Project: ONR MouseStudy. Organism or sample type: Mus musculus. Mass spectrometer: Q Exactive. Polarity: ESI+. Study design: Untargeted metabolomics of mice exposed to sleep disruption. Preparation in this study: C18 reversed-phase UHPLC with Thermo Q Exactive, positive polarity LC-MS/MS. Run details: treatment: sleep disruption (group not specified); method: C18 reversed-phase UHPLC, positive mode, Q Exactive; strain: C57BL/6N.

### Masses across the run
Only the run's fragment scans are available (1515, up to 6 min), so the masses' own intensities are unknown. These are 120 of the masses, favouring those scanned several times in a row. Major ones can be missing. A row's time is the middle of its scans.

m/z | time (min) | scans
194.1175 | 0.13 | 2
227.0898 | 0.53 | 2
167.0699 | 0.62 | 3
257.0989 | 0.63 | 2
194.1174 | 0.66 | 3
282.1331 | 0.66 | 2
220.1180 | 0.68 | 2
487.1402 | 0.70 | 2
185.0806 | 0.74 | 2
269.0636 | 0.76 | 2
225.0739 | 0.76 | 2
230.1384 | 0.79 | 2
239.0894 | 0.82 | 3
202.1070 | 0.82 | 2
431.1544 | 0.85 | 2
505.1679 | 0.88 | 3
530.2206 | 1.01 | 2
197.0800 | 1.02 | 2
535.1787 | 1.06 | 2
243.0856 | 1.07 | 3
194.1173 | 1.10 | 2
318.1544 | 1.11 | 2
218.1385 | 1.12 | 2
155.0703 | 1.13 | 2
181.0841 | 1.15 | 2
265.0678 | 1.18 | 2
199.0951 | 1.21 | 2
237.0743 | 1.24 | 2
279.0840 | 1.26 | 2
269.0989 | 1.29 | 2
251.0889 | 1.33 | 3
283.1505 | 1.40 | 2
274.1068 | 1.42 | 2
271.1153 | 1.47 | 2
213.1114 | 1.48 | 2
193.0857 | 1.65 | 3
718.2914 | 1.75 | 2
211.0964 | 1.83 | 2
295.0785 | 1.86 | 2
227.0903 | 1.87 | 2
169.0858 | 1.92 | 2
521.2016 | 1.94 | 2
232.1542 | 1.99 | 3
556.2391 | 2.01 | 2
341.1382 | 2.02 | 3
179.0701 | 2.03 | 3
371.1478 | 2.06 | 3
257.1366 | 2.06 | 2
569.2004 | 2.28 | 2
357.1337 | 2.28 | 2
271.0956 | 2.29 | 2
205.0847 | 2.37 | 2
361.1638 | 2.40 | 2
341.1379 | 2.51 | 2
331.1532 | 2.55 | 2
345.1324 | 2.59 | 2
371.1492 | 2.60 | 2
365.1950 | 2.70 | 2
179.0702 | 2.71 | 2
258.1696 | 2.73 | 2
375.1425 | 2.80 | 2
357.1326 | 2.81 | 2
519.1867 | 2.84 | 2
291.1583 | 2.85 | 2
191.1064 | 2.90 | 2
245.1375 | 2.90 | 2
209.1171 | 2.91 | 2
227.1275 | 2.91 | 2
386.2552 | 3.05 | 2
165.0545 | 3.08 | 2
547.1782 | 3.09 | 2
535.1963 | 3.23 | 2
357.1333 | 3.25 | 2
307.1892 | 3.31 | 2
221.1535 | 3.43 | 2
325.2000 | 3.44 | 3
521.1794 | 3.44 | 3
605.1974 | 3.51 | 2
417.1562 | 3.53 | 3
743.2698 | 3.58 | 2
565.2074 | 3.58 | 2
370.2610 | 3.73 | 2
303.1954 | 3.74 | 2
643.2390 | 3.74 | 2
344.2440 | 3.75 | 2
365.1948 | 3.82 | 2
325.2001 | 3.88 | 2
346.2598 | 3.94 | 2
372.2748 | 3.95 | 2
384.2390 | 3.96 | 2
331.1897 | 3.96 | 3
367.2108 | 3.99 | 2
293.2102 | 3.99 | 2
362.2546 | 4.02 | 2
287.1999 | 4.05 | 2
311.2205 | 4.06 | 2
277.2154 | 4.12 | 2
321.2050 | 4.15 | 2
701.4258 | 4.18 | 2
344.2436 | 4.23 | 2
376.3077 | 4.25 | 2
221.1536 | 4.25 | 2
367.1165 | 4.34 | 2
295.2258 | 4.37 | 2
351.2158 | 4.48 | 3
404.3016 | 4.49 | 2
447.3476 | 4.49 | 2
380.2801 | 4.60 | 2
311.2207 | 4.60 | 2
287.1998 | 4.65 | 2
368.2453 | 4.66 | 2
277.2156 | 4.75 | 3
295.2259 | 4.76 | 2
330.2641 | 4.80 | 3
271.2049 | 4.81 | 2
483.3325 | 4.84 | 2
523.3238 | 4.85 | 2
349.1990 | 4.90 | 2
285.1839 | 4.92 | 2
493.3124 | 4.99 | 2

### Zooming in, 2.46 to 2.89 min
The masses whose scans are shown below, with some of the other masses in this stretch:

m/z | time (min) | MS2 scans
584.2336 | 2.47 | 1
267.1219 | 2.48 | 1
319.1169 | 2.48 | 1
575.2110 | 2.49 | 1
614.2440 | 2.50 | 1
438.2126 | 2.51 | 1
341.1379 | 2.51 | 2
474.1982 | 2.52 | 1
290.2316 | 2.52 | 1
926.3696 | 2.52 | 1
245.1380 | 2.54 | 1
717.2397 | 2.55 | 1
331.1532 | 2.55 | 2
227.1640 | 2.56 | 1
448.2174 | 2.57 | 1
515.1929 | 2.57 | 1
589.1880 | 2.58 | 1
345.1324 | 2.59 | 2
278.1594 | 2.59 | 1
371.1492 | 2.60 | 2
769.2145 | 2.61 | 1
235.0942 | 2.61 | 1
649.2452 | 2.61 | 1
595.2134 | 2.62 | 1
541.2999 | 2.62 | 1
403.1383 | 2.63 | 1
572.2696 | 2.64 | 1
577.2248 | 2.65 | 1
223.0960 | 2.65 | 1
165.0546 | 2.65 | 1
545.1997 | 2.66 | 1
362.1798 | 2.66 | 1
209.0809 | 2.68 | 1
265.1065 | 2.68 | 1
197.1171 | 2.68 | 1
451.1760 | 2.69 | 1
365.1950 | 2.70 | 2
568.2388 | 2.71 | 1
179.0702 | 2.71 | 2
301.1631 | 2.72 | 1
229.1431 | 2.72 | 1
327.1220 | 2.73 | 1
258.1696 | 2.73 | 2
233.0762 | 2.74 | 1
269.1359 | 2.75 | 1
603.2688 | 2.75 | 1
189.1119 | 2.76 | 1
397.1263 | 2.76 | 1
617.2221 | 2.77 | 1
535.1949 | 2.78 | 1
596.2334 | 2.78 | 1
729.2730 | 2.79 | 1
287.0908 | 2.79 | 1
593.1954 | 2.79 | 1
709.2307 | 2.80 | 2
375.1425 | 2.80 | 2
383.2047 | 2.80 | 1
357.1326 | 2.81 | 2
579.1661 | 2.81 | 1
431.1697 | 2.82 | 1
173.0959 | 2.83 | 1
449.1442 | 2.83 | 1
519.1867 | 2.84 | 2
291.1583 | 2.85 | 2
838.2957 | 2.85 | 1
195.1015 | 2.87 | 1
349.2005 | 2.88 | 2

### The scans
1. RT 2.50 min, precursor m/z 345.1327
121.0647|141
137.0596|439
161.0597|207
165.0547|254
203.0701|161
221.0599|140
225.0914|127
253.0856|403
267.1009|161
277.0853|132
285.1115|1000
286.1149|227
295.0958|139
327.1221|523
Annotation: Ion C19H21O6+, likely [M+H]+ of C19H20O6; structure open. Estimated probability 0.74.
Annotated peaks:
327.1221 C19H19O5+ (loss of H2O)
295.0958 C18H15O4+
285.1115 C17H17O4+ (loss of C2H4O2)
277.0853 C18H13O3+
267.1009 C17H15O3+ (loss of C2H6O3)
253.0856 C16H13O3+ (loss of C3H8O3)
225.0914 C15H13O2+
203.0701 C12H11O3+
165.0547 C9H9O3+
161.0597 C10H9O2+
121.0647 C8H9O+

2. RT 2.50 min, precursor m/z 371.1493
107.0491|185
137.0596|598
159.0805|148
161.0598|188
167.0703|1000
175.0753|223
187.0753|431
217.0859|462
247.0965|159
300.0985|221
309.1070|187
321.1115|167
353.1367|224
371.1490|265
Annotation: The ion is C21H23O6+. Estimated probability 1.00.
Annotated peaks:
371.1490 precursor
353.1367 C21H21O5+ (loss of H2O)
321.1115 C20H17O4+
300.0985 C17H16O5+•
247.0965 C14H15O4+
217.0859 C13H13O3+
187.0753 C12H11O2+
175.0753 C11H11O2+
167.0703 C9H11O3+
161.0598 C10H9O2+
159.0805 C11H11O+
107.0491 C7H7O+

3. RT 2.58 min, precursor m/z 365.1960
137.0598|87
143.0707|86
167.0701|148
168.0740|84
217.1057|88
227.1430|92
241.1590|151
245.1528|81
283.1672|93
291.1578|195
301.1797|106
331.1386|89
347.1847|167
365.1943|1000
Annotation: Ion C20H29O6+, likely [M+H]+ of C20H28O6; structure open. Estimated probability 0.84.
Annotated peaks:
365.1943 precursor
347.1847 C20H27O5+ (loss of H2O)
301.1797 C19H25O3+ (loss of CH2O2 + H2O)
291.1578 C17H23O4+ (loss of C3H6O2)
245.1528 C16H21O2+
241.1590 C17H21O+
227.1430 C16H19O+
167.0701 C9H11O3+
143.0707 C7H11O3+
Chance of each structure for C20H28O6 [M+H]+:
CC1CC2OC(=O)C3(C)C(=O)CCC(C)(C23)C12CCC1(COC(O)C1)O2, p=0.05
Penioxalicin, C=C1CC2OC(=O)C(C)C2C(C)(CC(=O)O)C1CCC(C)=C(C)C(=O)O, p=0.04
CC12CCCC3(C)C1C(CC1(CO1)C31CCC3(COC(O)C3)O1)OC2=O, p=0.04
CC12CCCC34COC(C)(CC(OC1=O)C23)C41CCC2(COC(O)C2)O1, p=0.03
something else, p=0.84

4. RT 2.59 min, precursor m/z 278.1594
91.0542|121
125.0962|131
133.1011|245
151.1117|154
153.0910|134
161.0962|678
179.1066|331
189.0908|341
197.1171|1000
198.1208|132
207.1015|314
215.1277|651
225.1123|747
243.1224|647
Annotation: Ion C12H24NO6+, likely [M+NH4]+ of C12H20O6; structure open. Estimated probability 0.96.
Annotated peaks:
243.1224 C12H19O5+ (loss of H2O + NH3)
225.1123 C12H17O4+ (loss of 2 H2O + NH3)
215.1277 C11H19O4+ (loss of CH5NO2)
207.1015 C12H15O3+
197.1171 C11H17O3+
189.0908 C12H13O2+
179.1066 C11H15O2+
161.0962 C11H13O+
153.0910 C9H13O2+
151.1117 C10H15O+
133.1011 C10H13+
125.0962 C8H13O+
91.0542 C7H7+
Chance of each structure for C12H20O6 [M+NH4]+:
O=C(O)CCCCCCCC(=O)CC(O)C(=O)O (in silico), p=0.14
8-[(2S,4S)-2,4-dihydroxy-3-oxooxolan-2-yl]octanoic acid, O=C(O)CCCCCCCC1(O)OCC(O)C1=O, p=0.09
something else, p=0.77

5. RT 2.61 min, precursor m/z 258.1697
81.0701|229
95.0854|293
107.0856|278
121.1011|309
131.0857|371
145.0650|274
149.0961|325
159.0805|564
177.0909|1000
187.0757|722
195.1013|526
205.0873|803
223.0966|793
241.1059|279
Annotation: Ion C13H24NO4+, likely [M+NH4]+ of C13H20O4; structure open. Estimated probability 0.76.
Annotated peaks:
195.1013 C11H15O3+
177.0909 C11H13O2+
159.0805 C11H11O+
149.0961 C10H13O+
145.0650 C10H9O+
131.0857 C10H11+
121.1011 C9H13+
107.0856 C8H11+
95.0854 C7H11+
81.0701 C6H9+

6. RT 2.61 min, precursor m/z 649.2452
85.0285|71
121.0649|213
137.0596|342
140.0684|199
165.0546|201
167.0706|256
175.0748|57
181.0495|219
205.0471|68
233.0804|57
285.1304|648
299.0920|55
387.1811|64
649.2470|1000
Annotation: Low-mass fragments fit 121.0649 C8H9O+, 85.0285 C4H5O2+.

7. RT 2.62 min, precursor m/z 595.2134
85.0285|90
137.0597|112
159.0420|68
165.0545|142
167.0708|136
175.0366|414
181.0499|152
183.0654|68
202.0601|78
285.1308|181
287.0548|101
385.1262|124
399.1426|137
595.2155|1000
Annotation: Ion C30H36NaO11+, likely [M+Na]+ of C30H36O11; structure open. This scan alone may not settle the call. Estimated probability 0.91.
Annotated peaks:
595.2155 precursor
287.0548 C15H11O6+
285.1308 C12H22NaO6+
202.0601 C10H11NaO3+•
183.0654 C9H11O4+
181.0499 C9H9O4+
175.0366 C8H8NaO3+
167.0708 C9H11O3+
165.0545 C9H9O3+
159.0420 C8H8NaO2+
85.0285 C4H5O2+
Chance of each structure for C30H36O11 [M+Na]+:
COc1cc(C(O)C(CO)Oc2ccc(C(O)C(CO)Oc3ccc(C=CCO)cc3OC)cc2OC)ccc1O (in silico), p=0.12
COc1cc(C(O)C(CO)Oc2c(OC)cc(C3Oc4c(O)cc(CCCO)cc4C3CO)cc2OC)ccc1O (in silico), p=0.06
COc1cc(C(O)C(CO)Oc2ccc(C3OC(c4ccc(O)c(OC)c4)C(CO)C3CO)cc2OC)ccc1O, p=0.03
COc1ccc(C(O)C(CO)Oc2c(OC)cc(C3Oc4c(O)cc(CCCO)cc4C3CO)cc2OC)cc1O, p=0.03
something else, p=0.76

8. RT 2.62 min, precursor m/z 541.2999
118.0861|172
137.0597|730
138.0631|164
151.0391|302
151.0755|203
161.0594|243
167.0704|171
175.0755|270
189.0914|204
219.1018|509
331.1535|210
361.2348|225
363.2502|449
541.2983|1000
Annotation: Low-mass fragments fit 118.0861 C5H12NO2+.

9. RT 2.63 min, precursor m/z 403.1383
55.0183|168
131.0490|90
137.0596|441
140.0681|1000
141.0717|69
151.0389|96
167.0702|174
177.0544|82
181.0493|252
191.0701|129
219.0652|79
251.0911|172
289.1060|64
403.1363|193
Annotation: Ion C21H23O8+, likely [M+H]+ of C21H22O8; structure open. Estimated probability 0.77.
Annotated peaks:
403.1363 precursor
289.1060 C16H17O5+
251.0911 C13H15O5+
219.0652 C12H11O4+
191.0701 C11H11O3+
181.0493 C9H9O4+
177.0544 C10H9O3+
167.0702 C9H11O3+
151.0389 C8H7O3+
131.0490 C9H7O+
55.0183 C3H3O+
Chance of each structure for C21H22O8 [M+H]+:
Graminone B, COc1cc(O)cc(C2OCC3C(c4cc(O)c(OC)c(OC)c4)OC(=O)C23)c1, p=0.09
COc1cc(C2OCC3C(c4cc(OC)c(O)c(OC)c4)OC(=O)C23)ccc1O, p=0.08
something else, p=0.83

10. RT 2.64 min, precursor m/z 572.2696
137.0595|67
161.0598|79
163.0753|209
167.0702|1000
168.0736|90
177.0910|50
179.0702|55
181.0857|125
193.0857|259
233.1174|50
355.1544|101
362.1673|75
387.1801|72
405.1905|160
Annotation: Tentatively Ssioriside, COc1cc(CC(CO)C(COC2OCC(O)C(O)C2O)Cc2cc(OC)c(O)c(OC)c2)cc(OC)c1O or a related isomer (C27H38O12, [M+NH4]+). Estimated probability 0.68. Class: Lignan glycosides.
Annotated peaks:
405.1905 C22H29O7+
362.1673 C12H28NO11+
233.1174 C14H17O3+
193.0857 C11H13O3+
181.0857 C10H13O3+
179.0702 C10H11O3+
177.0910 C11H13O2+
167.0702 C9H11O3+
163.0753 C10H11O2+
161.0598 C10H9O2+

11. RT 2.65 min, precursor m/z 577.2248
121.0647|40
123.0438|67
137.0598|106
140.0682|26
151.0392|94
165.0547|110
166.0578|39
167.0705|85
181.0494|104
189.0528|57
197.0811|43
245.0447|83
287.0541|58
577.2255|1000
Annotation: Comes out with scan 10, and the two masses fit one molecule, C27H38O12, as [M+NH4]+ there and [M+Na]+ here. The ion is then C27H38NaO12+.
Annotated peaks:
577.2255 precursor
245.0447 C13H9O5+
197.0811 C10H13O4+
189.0528 C9H10NaO3+
181.0494 C9H9O4+
167.0705 C9H11O3+
165.0547 C9H9O3+
151.0392 C8H7O3+
123.0438 C7H7O2+
121.0647 C8H9O+

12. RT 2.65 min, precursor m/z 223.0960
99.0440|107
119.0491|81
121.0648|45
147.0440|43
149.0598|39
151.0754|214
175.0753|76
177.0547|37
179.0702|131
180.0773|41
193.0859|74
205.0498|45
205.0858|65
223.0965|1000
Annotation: The ion is C12H15O4+. Estimated probability 1.00.
Annotated peaks:
223.0965 precursor
205.0858 C12H13O3+ (loss of H2O)
193.0859 C11H13O3+ (loss of CH2O)
180.0773 C10H12O3+•
179.0702 C10H11O3+ (loss of C2H4O)
177.0547 C10H9O3+ (loss of C2H6O)
175.0753 C11H11O2+ (loss of CH4O2)
151.0754 C9H11O2+ (loss of C3H4O2)
149.0598 C9H9O2+ (loss of C3H6O2)
147.0440 C9H7O2+ (loss of C3H8O2)
121.0648 C8H9O+
119.0491 C8H7O+
99.0440 C5H7O2+

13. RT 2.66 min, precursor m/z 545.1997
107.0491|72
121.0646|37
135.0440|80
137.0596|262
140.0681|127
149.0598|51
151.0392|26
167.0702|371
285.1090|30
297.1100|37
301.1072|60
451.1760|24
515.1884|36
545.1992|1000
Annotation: Ion C28H33O11+, likely [M+H]+ of C28H32O11; structure open. Estimated probability 0.74.
Annotated peaks:
545.1992 precursor
515.1884 C27H31O10+ (loss of CH2O)
451.1760 C26H27O7+ (loss of C2H6O4)
301.1072 C17H17O5+
167.0702 C9H11O3+
151.0392 C8H7O3+
149.0598 C9H9O2+
135.0440 C8H7O2+
121.0646 C8H9O+
107.0491 C7H7O+

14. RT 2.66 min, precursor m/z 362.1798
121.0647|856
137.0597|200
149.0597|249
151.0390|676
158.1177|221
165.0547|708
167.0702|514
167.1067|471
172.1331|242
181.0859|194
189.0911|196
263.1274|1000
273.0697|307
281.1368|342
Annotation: Tentative composition C16H28NO8+. Estimated probability 0.80.
Annotated peaks:
281.1368 C15H21O5+
263.1274 C15H19O4+
189.0911 C12H13O2+
181.0859 C10H13O3+
172.1331 C9H18NO2+
167.1067 C10H15O2+
167.0702 C9H11O3+
165.0547 C9H9O3+
158.1177 C8H16NO2+
151.0390 C8H7O3+
149.0597 C9H9O2+
121.0647 C8H9O+

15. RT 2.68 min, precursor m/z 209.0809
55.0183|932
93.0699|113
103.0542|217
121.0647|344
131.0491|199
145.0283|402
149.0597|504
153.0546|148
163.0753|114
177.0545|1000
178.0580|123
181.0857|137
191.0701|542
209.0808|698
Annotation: Level 2: Sinapaldehyde | C11H12O4 | [M+H]+ | COc1cc(C=CC=O)cc(OC)c1O. Belongs to Benzenoids > Phenols.
Annotated peaks:
209.0808 precursor
191.0701 C11H11O3+ (loss of H2O)
177.0545 C10H9O3+ feruloyl acylium
153.0546 C8H9O3+ (loss of C3H4O)
149.0597 C9H9O2+ (loss of C2H4O2)
145.0283 C9H5O2+
131.0491 C9H7O+ (loss of C2H6O3)
121.0647 C8H9O+ (loss of C3H4O3)
103.0542 C8H7+
93.0699 C7H9+
55.0183 C3H3O+

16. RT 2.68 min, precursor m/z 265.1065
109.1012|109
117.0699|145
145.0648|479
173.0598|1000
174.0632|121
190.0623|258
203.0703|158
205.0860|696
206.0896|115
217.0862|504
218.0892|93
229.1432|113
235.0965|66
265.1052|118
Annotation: The ion is C14H17O5+. Possibly formed in the source. Estimated probability 1.00.
Annotated peaks:
265.1052 precursor
235.0965 C13H15O4+ (loss of CH2O)
217.0862 C13H13O3+ (loss of CH4O2)
205.0860 C12H13O3+ (loss of C2H4O2)
203.0703 C12H11O3+ (loss of C2H6O2)
190.0623 C11H10O3+•
173.0598 C11H9O2+ (loss of C3H8O3)
145.0648 C10H9O+
117.0699 C9H9+
109.1012 C8H13+

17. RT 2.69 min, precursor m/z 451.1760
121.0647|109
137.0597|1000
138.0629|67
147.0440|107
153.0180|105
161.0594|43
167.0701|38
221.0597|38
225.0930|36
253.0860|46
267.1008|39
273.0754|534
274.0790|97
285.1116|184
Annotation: Ion C26H27O7+, likely [M+H]+ of C26H26O7; structure open. Estimated probability 0.79.
Annotated peaks:
285.1116 C17H17O4+
273.0754 C15H13O5+
253.0860 C16H13O3+
161.0594 C10H9O2+
153.0180 C7H5O4+
147.0440 C9H7O2+
121.0647 C8H9O+
Chance of each structure for C26H26O7 [M+H]+:
COc1cc(C2Oc3cc(OCCO)c4c(c3CC2O)CCc2cc(O)ccc2-4)ccc1O, p=0.50
something else, p=0.50

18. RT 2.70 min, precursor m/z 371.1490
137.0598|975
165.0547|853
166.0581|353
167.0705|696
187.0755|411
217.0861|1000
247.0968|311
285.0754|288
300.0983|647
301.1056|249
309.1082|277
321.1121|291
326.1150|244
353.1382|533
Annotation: The ion is C21H23O6+. Estimated probability 1.00.
Annotated peaks:
353.1382 C21H21O5+ (loss of H2O)
326.1150 C19H18O5+•
321.1121 C20H17O4+
301.1056 C17H17O5+ (loss of C4H6O)
300.0983 C17H16O5+•
285.0754 C16H13O5+ (loss of C5H10O)
247.0968 C14H15O4+
217.0861 C13H13O3+
187.0755 C12H11O2+
167.0705 C9H11O3+
165.0547 C9H9O3+

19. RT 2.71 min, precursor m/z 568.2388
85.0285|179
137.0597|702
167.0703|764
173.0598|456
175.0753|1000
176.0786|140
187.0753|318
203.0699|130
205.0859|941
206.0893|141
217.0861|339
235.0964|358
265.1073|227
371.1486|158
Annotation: Tentatively Isoeucommin A, COc1cc(C2OCC3C(c4cc(OC)c(O)c(OC)c4)OCC23)ccc1OC1OC(CO)C(O)C(O)C1O or a related isomer (C27H34O12, [M+NH4]+). Estimated probability 0.52. Class: Lignan glycosides.
Annotated peaks:
371.1486 C21H23O6+
265.1073 C14H17O5+
235.0964 C13H15O4+
217.0861 C13H13O3+
205.0859 C12H13O3+
203.0699 C12H11O3+
187.0753 C12H11O2+
175.0753 C11H11O2+
173.0598 C11H9O2+
167.0703 C9H11O3+
85.0285 C4H5O2+
Chance of each structure for C27H34O12 [M+NH4]+:
Isoeucommin A, COc1cc(C2OCC3C(c4cc(OC)c(O)c(OC)c4)OCC23)ccc1OC1OC(CO)C(O)C(O)C1O, p=0.26
Eucommin A, COc1cc(C2OCC3C(c4cc(OC)c(OC5OC(CO)C(O)C(O)C5O)c(OC)c4)OCC23)ccc1O, p=0.11
something else, p=0.63

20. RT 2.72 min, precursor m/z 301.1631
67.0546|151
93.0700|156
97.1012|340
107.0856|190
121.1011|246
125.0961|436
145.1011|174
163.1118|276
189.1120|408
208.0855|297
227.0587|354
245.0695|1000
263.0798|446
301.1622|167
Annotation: Tentative composition C15H25O6+. Another ion of the same compound would help confirm this. Estimated probability 0.57.
Annotated peaks:
301.1622 precursor
189.1120 C9H17O4+
163.1118 C11H15O+
145.1011 C11H13+
125.0961 C8H13O+
121.1011 C9H13+
107.0856 C8H11+
97.1012 C7H13+
93.0700 C7H9+
67.0546 C5H7+

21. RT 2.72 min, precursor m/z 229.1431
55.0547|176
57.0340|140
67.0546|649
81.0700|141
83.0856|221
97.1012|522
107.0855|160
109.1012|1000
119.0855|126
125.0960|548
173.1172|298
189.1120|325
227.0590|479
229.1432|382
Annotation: Ion C12H21O4+, likely [M+H]+ of C12H20O4; structure open. Estimated probability 0.89.
Annotated peaks:
229.1432 precursor
189.1120 C9H17O4+ (loss of C3H4)
173.1172 C9H17O3+ (loss of C3H4O)
125.0960 C8H13O+
119.0855 C9H11+
109.1012 C8H13+
107.0855 C8H11+
97.1012 C7H13+
83.0856 C6H11+
81.0700 C6H9+
67.0546 C5H7+
57.0340 C3H5O+
55.0547 C4H7+
Chance of each structure for C12H20O4 [M+H]+:
1,5-dioxacyclotetradecane-6,14-dione, O=C1CCCCCCCC(=O)OCCCO1, p=0.20
2-methyl-1,4-dioxacyclotridecane-5,13-dione, CC1COC(=O)CCCCCCCC(=O)O1, p=0.12
something else, p=0.68

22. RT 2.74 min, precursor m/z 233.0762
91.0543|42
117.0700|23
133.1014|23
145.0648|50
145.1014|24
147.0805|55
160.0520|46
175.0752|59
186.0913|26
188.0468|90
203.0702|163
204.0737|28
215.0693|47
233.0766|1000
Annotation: Low-mass fragments fit 145.1014 C11H13+, 133.1014 C10H13+, 117.0700 C9H9+, 91.0543 C7H7+.

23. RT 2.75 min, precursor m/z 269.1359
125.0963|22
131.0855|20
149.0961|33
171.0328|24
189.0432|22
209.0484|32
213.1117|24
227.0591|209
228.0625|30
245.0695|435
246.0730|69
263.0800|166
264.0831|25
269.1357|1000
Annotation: Tentative composition C12H22NaO5+. Another ion of the same compound would help confirm this.

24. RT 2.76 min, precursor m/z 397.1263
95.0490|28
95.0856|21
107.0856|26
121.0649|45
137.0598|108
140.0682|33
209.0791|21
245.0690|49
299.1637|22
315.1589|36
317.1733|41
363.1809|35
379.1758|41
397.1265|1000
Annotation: Tentative composition C20H22NaO7+. Estimated probability 0.72.
Annotated peaks:
397.1265 precursor
209.0791 C9H14NaO4+
121.0649 C8H9O+
107.0856 C8H11+
95.0856 C7H11+
95.0490 C6H7O+
Chance of each structure for C20H22O7 [M+Na]+:
Nortrachelogenin, COc1cc(CC2COC(=O)C2(O)Cc2ccc(O)c(OC)c2)ccc1O, p=0.26
Hydroxymatairesinol, COc1cc(CC2C(=O)OCC2C(O)c2ccc(O)c(OC)c2)ccc1O, p=0.06
something else, p=0.68

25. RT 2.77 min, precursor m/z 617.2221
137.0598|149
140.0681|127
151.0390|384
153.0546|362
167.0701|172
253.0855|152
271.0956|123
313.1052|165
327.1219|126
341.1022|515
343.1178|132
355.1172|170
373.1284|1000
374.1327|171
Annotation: Ion C31H37O13+, likely [M+H]+ of C31H36O13; structure open. Estimated probability 0.87.
Annotated peaks:
373.1284 C20H21O7+
355.1172 C20H19O6+
343.1178 C19H19O6+
341.1022 C19H17O6+
327.1219 C19H19O5+
271.0956 C16H15O4+
253.0855 C16H13O3+
167.0701 C9H11O3+
153.0546 C8H9O3+
151.0390 C8H7O3+

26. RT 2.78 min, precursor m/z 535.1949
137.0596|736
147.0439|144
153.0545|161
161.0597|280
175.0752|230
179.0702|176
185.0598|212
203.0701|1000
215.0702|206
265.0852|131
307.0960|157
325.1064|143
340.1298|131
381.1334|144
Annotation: Tentative composition C30H31O9+. Estimated probability 0.81.
Annotated peaks:
381.1334 C22H21O6+
340.1298 C20H20O5+•
325.1064 C19H17O5+
307.0960 C19H15O4+
265.0852 C17H13O3+
215.0702 C13H11O3+
203.0701 C12H11O3+
185.0598 C12H9O2+
179.0702 C10H11O3+
175.0752 C11H11O2+
161.0597 C10H9O2+
153.0545 C8H9O3+
147.0439 C9H7O2+
Chance of each structure for C30H30O9 [M+H]+:
COc1cc(C2Oc3c(OC)cc(C4Oc5c(OC)cc(C=CC=O)cc5C4CO)cc3C2CO)ccc1O, p=0.20
something else, p=0.80

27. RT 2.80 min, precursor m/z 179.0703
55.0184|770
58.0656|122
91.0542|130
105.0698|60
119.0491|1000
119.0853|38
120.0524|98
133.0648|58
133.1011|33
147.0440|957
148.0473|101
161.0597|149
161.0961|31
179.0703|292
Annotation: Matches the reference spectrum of Coniferyl aldehyde. Formula C10H10O3, ion [M+H]+, structure COc1cc(C=CC=O)ccc1O. A positional isomer or stereoisomer could give the same spectrum. Compound class: Benzenoids > Phenols.
Annotated peaks:
179.0703 precursor
161.0597 C10H9O2+ (loss of H2O)
147.0440 C9H7O2+ coumaroyl acylium
133.0648 C9H9O+ (loss of CH2O2)
119.0491 C8H7O+ (loss of C2H4O2)
105.0698 C8H9+ (loss of C2H2O3)
91.0542 C7H7+ benzyl/tropylium
55.0184 C3H3O+

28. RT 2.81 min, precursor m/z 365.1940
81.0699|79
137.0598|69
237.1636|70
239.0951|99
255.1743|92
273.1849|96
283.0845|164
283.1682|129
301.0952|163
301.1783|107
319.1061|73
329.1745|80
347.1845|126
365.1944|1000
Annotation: Tentative composition C20H29O6+. This scan alone may not settle the call. Estimated probability 0.74.
Annotated peaks:
365.1944 precursor
347.1845 C20H27O5+ (loss of H2O)
329.1745 C20H25O4+ (loss of 2 H2O)
301.1783 C19H25O3+ (loss of CH2O2 + H2O)
283.1682 C19H23O2+
273.1849 C18H25O2+ (loss of C2H4O4)
255.1743 C18H23O+
237.1636 C18H21+
81.0699 C6H9+

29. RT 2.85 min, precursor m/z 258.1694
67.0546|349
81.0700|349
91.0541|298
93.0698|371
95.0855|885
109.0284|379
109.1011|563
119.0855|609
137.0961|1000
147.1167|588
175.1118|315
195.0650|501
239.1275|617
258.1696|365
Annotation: Ion C13H24NO4+, likely [M+NH4]+ of C13H20O4; structure open. Estimated probability 0.84.
Annotated peaks:
258.1696 precursor
175.1118 C12H15O+
147.1167 C11H15+
137.0961 C9H13O+
119.0855 C9H11+
109.1011 C8H13+
109.0284 C6H5O2+
95.0855 C7H11+
93.0698 C7H9+
91.0541 C7H7+
81.0700 C6H9+
67.0546 C5H7+

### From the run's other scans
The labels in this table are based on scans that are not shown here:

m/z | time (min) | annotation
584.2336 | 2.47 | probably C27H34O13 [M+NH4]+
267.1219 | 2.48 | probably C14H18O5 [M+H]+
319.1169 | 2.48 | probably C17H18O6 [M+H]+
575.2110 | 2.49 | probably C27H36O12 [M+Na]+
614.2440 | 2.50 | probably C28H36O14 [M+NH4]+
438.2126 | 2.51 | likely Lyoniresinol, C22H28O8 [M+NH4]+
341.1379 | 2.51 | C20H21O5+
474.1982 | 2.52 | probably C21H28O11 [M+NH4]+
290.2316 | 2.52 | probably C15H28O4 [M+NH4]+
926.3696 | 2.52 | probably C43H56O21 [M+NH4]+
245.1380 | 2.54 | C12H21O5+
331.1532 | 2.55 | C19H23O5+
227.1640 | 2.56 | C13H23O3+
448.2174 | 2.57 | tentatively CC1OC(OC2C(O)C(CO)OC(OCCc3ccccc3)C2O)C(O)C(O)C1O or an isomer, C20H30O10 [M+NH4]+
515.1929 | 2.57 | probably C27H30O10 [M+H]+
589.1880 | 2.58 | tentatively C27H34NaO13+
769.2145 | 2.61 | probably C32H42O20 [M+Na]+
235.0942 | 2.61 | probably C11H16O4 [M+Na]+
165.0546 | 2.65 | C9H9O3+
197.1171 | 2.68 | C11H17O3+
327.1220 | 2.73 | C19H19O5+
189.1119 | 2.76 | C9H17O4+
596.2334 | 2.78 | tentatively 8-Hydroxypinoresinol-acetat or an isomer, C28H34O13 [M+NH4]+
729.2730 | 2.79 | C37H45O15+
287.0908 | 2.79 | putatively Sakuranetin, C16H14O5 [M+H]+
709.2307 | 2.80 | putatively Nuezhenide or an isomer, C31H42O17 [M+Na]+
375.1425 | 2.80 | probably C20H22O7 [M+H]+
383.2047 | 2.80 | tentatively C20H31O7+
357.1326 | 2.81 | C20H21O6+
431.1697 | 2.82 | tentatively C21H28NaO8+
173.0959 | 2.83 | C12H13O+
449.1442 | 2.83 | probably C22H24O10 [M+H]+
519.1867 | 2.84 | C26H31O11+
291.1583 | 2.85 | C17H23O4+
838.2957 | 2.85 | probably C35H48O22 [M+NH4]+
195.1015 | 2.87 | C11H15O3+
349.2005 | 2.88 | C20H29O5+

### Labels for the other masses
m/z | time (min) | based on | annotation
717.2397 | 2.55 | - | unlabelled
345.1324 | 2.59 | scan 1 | probably C19H20O6 [M+H]+
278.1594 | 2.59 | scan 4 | probably C12H20O6 [M+NH4]+
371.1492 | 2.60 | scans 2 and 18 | C21H23O6+
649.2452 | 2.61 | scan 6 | unlabelled
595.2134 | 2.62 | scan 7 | probably C30H36O11 [M+Na]+
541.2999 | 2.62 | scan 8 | unlabelled
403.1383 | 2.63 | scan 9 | probably C21H22O8 [M+H]+
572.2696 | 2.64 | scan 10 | tentatively Ssioriside or an isomer, C27H38O12 [M+NH4]+
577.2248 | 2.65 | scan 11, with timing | probably [M+Na]+ of the molecule that gives 572.2696 (tentatively Ssioriside or an isomer)
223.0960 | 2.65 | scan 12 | C12H15O4+
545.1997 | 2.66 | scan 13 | probably C28H32O11 [M+H]+
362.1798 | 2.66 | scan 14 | tentatively C16H28NO8+
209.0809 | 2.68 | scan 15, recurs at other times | putatively Sinapaldehyde, C11H12O4 [M+H]+ (perhaps background, or a peak's tail)
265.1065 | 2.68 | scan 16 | C14H17O5+
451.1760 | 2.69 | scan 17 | probably C26H26O7 [M+H]+
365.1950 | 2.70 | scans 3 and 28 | probably C20H28O6 [M+H]+
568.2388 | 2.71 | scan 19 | tentatively Isoeucommin A or an isomer, C27H34O12 [M+NH4]+
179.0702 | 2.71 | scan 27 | putatively Coniferyl aldehyde, C10H10O3 [M+H]+
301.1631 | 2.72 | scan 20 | tentatively C15H25O6+
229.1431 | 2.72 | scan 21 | probably C12H20O4 [M+H]+
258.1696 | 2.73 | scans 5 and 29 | probably C13H20O4 [M+NH4]+
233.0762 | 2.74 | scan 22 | unlabelled
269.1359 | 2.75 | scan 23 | tentatively C12H22NaO5+
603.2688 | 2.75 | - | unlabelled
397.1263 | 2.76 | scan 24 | tentatively C20H22NaO7+
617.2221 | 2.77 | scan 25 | probably C31H36O13 [M+H]+
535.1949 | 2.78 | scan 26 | tentatively C30H31O9+
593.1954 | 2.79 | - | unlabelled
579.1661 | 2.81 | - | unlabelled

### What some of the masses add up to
- At 2.64 min, 2 masses probably come from one molecule, tentatively Ssioriside or an isomer (C27H38O12): 572.2696 [M+NH4]+ and 577.2248 [M+Na]+.